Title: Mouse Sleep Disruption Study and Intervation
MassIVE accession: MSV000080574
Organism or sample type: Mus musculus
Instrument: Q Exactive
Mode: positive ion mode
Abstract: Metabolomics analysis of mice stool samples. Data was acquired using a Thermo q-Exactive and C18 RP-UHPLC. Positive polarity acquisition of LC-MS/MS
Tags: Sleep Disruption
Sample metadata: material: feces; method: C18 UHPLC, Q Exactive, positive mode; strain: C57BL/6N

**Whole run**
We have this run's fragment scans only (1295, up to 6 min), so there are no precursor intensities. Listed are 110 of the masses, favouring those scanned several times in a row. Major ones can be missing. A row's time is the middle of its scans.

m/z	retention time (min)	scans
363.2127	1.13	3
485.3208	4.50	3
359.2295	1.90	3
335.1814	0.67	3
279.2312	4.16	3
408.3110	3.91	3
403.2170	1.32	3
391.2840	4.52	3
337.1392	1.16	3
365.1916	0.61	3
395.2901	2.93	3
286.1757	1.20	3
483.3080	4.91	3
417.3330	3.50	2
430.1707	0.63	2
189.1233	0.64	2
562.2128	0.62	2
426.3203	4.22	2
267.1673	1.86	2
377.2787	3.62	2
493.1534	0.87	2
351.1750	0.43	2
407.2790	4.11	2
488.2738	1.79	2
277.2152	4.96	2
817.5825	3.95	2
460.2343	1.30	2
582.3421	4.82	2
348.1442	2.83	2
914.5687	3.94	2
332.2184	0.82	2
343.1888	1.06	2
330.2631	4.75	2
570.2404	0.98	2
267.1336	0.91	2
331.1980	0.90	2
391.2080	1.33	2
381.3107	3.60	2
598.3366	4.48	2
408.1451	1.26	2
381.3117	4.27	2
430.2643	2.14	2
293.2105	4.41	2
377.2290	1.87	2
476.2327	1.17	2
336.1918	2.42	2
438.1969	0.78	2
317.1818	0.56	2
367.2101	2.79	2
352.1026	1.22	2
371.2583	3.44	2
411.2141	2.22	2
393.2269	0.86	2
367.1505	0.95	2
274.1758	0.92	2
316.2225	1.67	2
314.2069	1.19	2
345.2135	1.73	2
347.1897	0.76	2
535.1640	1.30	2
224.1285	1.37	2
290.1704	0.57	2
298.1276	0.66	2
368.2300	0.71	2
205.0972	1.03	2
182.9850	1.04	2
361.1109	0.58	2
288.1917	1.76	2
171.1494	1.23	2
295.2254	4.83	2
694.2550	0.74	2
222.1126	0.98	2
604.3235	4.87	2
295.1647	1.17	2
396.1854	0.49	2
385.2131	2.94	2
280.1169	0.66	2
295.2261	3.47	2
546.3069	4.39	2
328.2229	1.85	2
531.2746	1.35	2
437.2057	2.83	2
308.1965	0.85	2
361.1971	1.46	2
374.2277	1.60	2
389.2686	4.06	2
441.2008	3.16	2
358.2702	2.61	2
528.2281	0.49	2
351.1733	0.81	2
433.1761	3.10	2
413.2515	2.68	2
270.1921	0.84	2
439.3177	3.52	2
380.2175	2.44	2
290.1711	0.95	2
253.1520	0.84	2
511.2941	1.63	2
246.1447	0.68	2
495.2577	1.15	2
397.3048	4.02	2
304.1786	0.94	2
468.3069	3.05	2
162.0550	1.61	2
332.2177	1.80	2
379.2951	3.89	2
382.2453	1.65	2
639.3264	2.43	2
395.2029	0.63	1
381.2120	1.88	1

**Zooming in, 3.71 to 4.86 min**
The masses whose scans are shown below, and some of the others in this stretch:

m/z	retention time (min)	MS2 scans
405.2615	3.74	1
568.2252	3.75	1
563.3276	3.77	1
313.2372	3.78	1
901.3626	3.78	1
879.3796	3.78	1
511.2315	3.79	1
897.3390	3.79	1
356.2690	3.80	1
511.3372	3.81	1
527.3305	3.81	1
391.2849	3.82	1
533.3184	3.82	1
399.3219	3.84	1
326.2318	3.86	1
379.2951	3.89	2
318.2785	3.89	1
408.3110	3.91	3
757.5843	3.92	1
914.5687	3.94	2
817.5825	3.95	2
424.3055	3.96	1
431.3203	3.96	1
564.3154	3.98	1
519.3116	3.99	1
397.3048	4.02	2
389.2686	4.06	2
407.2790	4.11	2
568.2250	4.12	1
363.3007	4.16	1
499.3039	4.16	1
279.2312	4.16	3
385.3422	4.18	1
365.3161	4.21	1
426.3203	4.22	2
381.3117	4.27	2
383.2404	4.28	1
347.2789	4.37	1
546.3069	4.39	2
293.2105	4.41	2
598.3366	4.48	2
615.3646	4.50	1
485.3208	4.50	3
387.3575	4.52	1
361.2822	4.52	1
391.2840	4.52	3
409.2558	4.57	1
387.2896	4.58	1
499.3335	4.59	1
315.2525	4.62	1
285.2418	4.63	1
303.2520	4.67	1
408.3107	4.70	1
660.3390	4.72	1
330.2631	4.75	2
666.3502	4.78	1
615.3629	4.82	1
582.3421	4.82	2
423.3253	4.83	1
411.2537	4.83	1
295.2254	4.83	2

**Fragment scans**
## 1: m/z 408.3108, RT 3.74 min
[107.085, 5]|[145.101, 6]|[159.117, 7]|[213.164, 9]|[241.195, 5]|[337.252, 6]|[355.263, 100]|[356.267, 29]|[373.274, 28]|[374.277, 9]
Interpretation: Tentatively 7alpha-hydroxy-3-oxo-5beta-cholan-24-oate, CC(CCC(=O)O)C1CCC2C3C(O)CC4CC(=O)CCC4(C)C3CCC12C or a related isomer (C24H38O4, [M+NH4]+). Estimated probability 0.69. Likely class: Steroids and steroid derivatives.
Fragment ions: m/z 373.274 C24H37O3+ (loss of H2O + NH3); m/z 355.263 C24H35O2+ (loss of 2 H2O + NH3); m/z 337.252 C24H33O+; m/z 213.164 C16H21+; m/z 159.117 C12H15+; m/z 145.101 C11H13+; m/z 107.085 C8H11+

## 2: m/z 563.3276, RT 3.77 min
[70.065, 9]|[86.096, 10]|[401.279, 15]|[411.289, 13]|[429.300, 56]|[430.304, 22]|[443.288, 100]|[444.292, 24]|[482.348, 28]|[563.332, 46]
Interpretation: Fragments with one fitting formula: 86.096 C5H12N+, 70.065 C4H8N+. No confident formula. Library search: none.

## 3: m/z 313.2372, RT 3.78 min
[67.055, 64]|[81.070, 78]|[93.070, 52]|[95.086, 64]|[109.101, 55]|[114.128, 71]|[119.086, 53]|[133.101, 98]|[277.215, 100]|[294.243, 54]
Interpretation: Losses from the precursor: 2 H2O to 277.215. Fragments with one fitting formula: 114.128 C7H16N+, 109.101 C8H13+, 95.086 C7H11+, 93.070 C7H9+, 81.070 C6H9+, 67.055 C5H7+. No confident formula. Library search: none.

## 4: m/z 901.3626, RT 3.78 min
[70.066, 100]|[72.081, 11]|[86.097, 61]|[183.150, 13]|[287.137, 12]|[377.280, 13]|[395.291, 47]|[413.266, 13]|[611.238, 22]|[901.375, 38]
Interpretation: C48H54N4NaO12+; most likely C48H54N4O12 as [M+Na]+. No structure assigned. This ion alone may not settle the call. Estimated probability 0.83.
Fragment ions: m/z 183.150 C10H19N2O+; m/z 86.097 C5H12N+; m/z 72.081 C4H10N+; m/z 70.066 C4H8N+

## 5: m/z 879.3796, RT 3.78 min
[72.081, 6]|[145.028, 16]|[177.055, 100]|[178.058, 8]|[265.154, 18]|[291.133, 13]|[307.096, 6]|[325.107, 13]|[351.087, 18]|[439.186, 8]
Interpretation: Comes out with scan 4, and together they fit one molecule, C48H54N4O12, as [M+Na]+ there and [M+H]+ here. So this ion is probably C48H55N4O12+.
Fragment ions: m/z 439.186 C24H27N2O6+; m/z 307.096 C19H15O4+; m/z 291.133 C15H19N2O4+; m/z 265.154 C14H21N2O3+; m/z 177.055 C10H9O3+; m/z 145.028 C9H5O2+; m/z 72.081 C4H10N+

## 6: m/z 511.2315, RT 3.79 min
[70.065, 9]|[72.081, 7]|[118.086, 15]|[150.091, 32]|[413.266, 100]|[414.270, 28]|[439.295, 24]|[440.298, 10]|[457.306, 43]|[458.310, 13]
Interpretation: The ion is C24H40NaO8S+. This scan alone may not settle the call.

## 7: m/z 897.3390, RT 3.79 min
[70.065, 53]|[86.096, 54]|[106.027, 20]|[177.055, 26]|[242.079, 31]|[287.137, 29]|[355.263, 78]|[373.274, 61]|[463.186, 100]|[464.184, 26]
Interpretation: Fragments with one fitting formula: 86.096 C5H12N+, 70.065 C4H8N+. No confident formula. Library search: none.

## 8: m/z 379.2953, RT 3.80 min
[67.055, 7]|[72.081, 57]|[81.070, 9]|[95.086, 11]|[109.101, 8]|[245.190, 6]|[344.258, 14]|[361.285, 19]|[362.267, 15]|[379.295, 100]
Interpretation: C22H39N2O3+; most likely C22H38N2O3 as [M+H]+. No structure assigned. Estimated probability 0.84.
Fragment ions: m/z 379.295 C22H39N2O3+ precursor; m/z 362.267 C22H36NO3+ (loss of NH3); m/z 361.285 C22H37N2O2+ (loss of H2O); m/z 344.258 C22H34NO2+ (loss of H2O + NH3); m/z 245.190 C17H25O+; m/z 109.101 C8H13+; m/z 95.086 C7H11+; m/z 81.070 C6H9+; m/z 72.081 C4H10N+; m/z 67.055 C5H7+

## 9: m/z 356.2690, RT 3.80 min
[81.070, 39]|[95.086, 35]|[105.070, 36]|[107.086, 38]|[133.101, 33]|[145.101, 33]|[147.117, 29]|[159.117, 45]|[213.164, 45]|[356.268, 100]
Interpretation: Fragments with one fitting formula: 159.117 C12H15+, 147.117 C11H15+, 145.101 C11H13+, 133.101 C10H13+, 107.086 C8H11+, 105.070 C8H9+, 95.086 C7H11+, 81.070 C6H9+. Tentative formulas, best first: C22H34N3O+, score 0.27. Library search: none.

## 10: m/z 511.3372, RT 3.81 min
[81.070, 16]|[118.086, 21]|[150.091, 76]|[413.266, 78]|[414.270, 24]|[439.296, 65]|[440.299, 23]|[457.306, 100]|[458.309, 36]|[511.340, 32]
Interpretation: C27H47N2O7+; most likely C27H46N2O7 as [M+H]+. No structure assigned. This scan alone may not settle the call. Estimated probability 0.75.
Fragment ions: m/z 511.340 C27H47N2O7+ precursor; m/z 457.306 C27H41N2O4+ (loss of 3 H2O); m/z 439.296 C27H39N2O3+; m/z 150.091 C9H12NO+; m/z 118.086 C5H12NO2+; m/z 81.070 C6H9+

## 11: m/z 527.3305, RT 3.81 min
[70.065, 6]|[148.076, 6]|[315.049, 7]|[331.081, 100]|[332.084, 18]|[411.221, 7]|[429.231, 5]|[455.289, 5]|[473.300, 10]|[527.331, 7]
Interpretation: Tentative composition C27H47N2O8+. This scan alone may not settle the call. Much of the strong signal is not assigned to this ion.

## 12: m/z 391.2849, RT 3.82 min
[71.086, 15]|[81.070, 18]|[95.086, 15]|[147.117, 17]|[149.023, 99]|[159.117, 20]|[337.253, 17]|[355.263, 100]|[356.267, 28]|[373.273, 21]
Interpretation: The ion is C24H39O4+. Estimated probability 1.00. Likely class: Steroids and steroid derivatives.
Fragment ions: m/z 373.273 C24H37O3+ (loss of H2O); m/z 355.263 C24H35O2+ (loss of 2 H2O); m/z 337.253 C24H33O+ (loss of 3 H2O); m/z 159.117 C12H15+; m/z 149.023 C8H5O3+; m/z 147.117 C11H15+; m/z 95.086 C7H11+; m/z 81.070 C6H9+; m/z 71.086 C5H11+

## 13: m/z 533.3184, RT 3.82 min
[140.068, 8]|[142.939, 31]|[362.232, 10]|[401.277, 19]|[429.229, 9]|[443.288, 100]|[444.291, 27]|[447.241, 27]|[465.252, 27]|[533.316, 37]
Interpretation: Appears at about the same time as scan 10, and the two masses fit one molecule, C27H46N2O7, as [M+H]+ there and [M+Na]+ here. The ion is then C27H46N2NaO7+.
Fragment ions: m/z 533.316 C27H46N2NaO7+ precursor; m/z 401.277 C22H38N2NaO3+; m/z 362.232 C21H32NO4+; m/z 140.068 C5H11NNaO2+

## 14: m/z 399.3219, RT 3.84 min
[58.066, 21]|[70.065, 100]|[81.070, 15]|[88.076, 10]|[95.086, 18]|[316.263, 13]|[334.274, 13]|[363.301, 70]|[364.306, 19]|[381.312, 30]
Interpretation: C22H43N2O4+; most likely C22H42N2O4 as [M+H]+. No structure assigned. Estimated probability 0.92.
Fragment ions: m/z 381.312 C22H41N2O3+ (loss of H2O); m/z 363.301 C22H39N2O2+ (loss of 2 H2O); m/z 334.274 C21H36NO2+; m/z 316.263 C21H34NO+; m/z 95.086 C7H11+; m/z 88.076 C4H10NO+; m/z 81.070 C6H9+; m/z 70.065 C4H8N+; m/z 58.066 C3H8N+

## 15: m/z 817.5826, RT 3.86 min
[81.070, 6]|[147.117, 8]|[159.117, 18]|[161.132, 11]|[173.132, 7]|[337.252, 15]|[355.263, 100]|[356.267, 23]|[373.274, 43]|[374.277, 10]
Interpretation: The ion is C48H81O10+. Estimated probability 1.00. Likely class: Steroids and steroid derivatives.
Fragment ions: m/z 373.274 C24H37O3+; m/z 355.263 C24H35O2+; m/z 337.252 C24H33O+; m/z 173.132 C13H17+; m/z 161.132 C12H17+; m/z 159.117 C12H15+; m/z 147.117 C11H15+; m/z 81.070 C6H9+

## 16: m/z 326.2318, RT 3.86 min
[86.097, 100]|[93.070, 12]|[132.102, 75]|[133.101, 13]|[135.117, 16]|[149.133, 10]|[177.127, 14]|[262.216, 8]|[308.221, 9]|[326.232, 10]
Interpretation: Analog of JA-L-Ile (CCC=CCC1C(=O)CCC1CC(=O)NC(C(=O)O)C(C)CC); mass difference +2.0157, +H2. (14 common, 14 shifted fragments) That gives C18H31NO4 ([M+H]+). The formula is firmer than the structure.
Fragment ions: m/z 326.232 C18H32NO4+ precursor; m/z 308.221 C18H30NO3+ (loss of H2O); m/z 262.216 C17H28NO+ (loss of CH2O2 + H2O); m/z 177.127 C12H17O+; m/z 149.133 C11H17+; m/z 135.117 C10H15+; m/z 133.101 C10H13+; m/z 132.102 C6H14NO2+; m/z 93.070 C7H9+; m/z 86.097 C5H12N+

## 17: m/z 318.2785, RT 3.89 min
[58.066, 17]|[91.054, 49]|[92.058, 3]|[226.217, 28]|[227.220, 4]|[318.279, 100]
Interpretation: C21H36NO+; most likely C21H36NO as [M]+. No structure assigned. Estimated probability 0.94. Likely class: Benzene and substituted derivatives.
Possible structures for C21H36NO [M]+ (probability): CC(=O)CCCCCCCCCC[N+](C)(C)Cc1ccccc1 (in silico): 0.23; other: 0.77
Fragment ions: m/z 318.279 C21H36NO+ precursor; m/z 226.217 C14H28NO+ (loss of C7H8); m/z 91.054 C7H7+; m/z 58.066 C3H8N+

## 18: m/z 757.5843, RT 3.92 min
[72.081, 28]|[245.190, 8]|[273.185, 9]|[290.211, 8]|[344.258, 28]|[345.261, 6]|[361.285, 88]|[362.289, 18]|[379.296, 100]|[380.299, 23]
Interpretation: Comes out with scan 8, and together they fit one molecule, C22H38N2O3, as [M+H]+ there and [2M+H]+ here. The ion is then C44H77N4O6+.
Fragment ions: m/z 379.296 C22H39N2O3+; m/z 361.285 C22H37N2O2+; m/z 344.258 C22H34NO2+; m/z 290.211 C18H28NO2+; m/z 273.185 C18H25O2+; m/z 245.190 C17H25O+; m/z 72.081 C4H10N+

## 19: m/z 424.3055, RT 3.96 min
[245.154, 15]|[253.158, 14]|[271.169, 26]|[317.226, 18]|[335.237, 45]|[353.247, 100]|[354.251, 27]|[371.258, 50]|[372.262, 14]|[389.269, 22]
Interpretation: Tentatively 7-Ketodeoxycholic acid, CC(CCC(=O)O)C1CCC2C3C(=O)CC4CC(O)CCC4(C)C3CC(O)C12C (C24H38O5, [M+NH4]+). Estimated probability 0.67. Likely class: Steroids and steroid derivatives.
Possible structures for C24H38O5 [M+NH4]+ (probability): 7-Ketodeoxycholic acid, CC(CCC(=O)O)C1CCC2C3C(=O)CC4CC(O)CCC4(C)C3CC(O)C12C: 0.67; other: 0.33
Fragment ions: m/z 389.269 C24H37O4+ (loss of H2O + NH3); m/z 371.258 C24H35O3+ (loss of 2 H2O + NH3); m/z 353.247 C24H33O2+; m/z 335.237 C24H31O+

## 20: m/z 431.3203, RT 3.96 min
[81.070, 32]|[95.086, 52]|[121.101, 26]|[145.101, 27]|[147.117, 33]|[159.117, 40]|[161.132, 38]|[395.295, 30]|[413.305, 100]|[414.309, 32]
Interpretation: Fragments with one fitting formula: 161.132 C12H17+, 159.117 C12H15+, 147.117 C11H15+, 145.101 C11H13+, 121.101 C9H13+, 95.086 C7H11+, 81.070 C6H9+. No confident formula. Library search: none.

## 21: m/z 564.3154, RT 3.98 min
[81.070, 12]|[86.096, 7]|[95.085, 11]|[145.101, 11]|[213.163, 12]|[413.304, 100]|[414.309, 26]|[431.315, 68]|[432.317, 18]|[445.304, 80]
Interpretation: Tentative composition C27H50NO9S+. This scan alone may not settle the call.

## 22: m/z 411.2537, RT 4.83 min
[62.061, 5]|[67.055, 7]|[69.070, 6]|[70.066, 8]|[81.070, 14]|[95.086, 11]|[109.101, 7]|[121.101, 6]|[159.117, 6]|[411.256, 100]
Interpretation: Fragments with one fitting formula: 159.117 C12H15+, 121.101 C9H13+, 109.101 C8H13+, 95.086 C7H11+, 81.070 C6H9+, 70.066 C4H8N+, 69.070 C5H9+, 67.055 C5H7+, 62.061 C2H8NO+. No confident formula. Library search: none.

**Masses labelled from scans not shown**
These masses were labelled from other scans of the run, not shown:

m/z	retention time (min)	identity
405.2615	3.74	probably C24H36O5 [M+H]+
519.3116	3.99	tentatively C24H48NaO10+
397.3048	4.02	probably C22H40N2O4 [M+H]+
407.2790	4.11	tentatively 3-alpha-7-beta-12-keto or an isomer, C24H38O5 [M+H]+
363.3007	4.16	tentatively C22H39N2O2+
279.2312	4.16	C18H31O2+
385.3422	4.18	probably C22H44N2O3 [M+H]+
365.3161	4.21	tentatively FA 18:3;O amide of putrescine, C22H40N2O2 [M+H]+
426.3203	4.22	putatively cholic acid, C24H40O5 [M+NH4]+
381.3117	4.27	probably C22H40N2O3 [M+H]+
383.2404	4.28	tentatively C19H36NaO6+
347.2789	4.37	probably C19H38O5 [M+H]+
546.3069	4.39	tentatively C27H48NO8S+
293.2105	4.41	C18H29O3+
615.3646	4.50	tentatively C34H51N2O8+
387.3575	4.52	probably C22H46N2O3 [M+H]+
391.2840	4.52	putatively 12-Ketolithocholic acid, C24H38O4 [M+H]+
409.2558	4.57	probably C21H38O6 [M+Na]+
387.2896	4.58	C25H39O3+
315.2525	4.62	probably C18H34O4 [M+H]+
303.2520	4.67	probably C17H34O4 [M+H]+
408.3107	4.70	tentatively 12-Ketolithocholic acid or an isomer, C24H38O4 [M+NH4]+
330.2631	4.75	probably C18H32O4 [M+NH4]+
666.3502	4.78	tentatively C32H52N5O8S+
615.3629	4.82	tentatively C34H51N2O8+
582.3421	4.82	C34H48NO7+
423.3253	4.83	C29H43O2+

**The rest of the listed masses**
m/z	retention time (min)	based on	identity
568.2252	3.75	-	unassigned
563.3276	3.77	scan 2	unassigned
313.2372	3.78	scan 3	unassigned
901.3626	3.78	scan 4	probably C48H54N4O12 [M+Na]+
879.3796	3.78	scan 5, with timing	probably [M+H]+ of the molecule that gives 901.3626 (C48H54N4O12)
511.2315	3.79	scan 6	probably C24H40NaO8S+
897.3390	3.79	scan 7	unassigned
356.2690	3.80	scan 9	unassigned
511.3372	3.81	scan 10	probably C27H46N2O7 [M+H]+
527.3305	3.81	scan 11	tentatively C27H47N2O8+ (the spectrum may be mixed)
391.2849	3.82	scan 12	C24H39O4+
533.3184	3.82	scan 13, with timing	probably [M+Na]+ of the molecule that gives 511.3372 (C27H46N2O7)
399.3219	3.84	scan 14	probably C22H42N2O4 [M+H]+
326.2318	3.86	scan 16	probably C18H31NO4 [M+H]+
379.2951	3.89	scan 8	probably C22H38N2O3 [M+H]+
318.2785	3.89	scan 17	probably C21H36NO [M]+
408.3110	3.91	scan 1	tentatively 7alpha-hydroxy-3-oxo-5beta-cholan-24-oate or an isomer, C24H38O4 [M+NH4]+
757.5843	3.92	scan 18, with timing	probably [2M+H]+ of the molecule that gives 379.2951 (C22H38N2O3)
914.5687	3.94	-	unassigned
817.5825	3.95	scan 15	C48H81O10+
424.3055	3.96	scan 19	tentatively 7-Ketodeoxycholic acid, C24H38O5 [M+NH4]+
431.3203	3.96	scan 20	unassigned
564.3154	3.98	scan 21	tentatively C27H50NO9S+
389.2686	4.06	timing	probably [M+H-H2O]+ of the molecule that gives 407.2790 (tentatively 3-alpha-7-beta-12-keto or an isomer)
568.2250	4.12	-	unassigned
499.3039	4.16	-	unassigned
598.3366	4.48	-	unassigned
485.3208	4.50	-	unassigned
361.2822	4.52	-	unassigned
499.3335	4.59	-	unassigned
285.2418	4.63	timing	probably [M+H-H2O]+ of the molecule that gives 303.2520 (C17H34O4)
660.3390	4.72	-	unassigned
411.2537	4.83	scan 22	unassigned
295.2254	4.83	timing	probably [M+H-H2O]+ of the molecule that gives 330.2631 (C18H32O4)

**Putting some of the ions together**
- At 3.78 min, 2 masses probably come from one molecule, C48H54N4O12: 901.3626 [M+Na]+ and 879.3796 [M+H]+.
- At 3.81 min, 2 masses probably come from one molecule, C27H46N2O7: 511.3372 [M+H]+ and 533.3184 [M+Na]+.
- At 3.89 min, 2 masses probably come from one molecule, C22H38N2O3: 379.2951 [M+H]+ and 757.5843 [2M+H]+.
- At 4.11 min, 2 masses probably come from one molecule, tentatively 3-alpha-7-beta-12-keto or an isomer (C24H38O5): 407.2790 [M+H]+ and 389.2686 [M+H-H2O]+.
- At 4.67 min, 2 masses probably come from one molecule, C17H34O4: 303.2520 [M+H]+ and 285.2418 [M+H-H2O]+.
- At 4.75 min, 2 masses probably come from one molecule, C18H32O4: 330.2631 [M+NH4]+ and 295.2254 [M+H-H2O]+.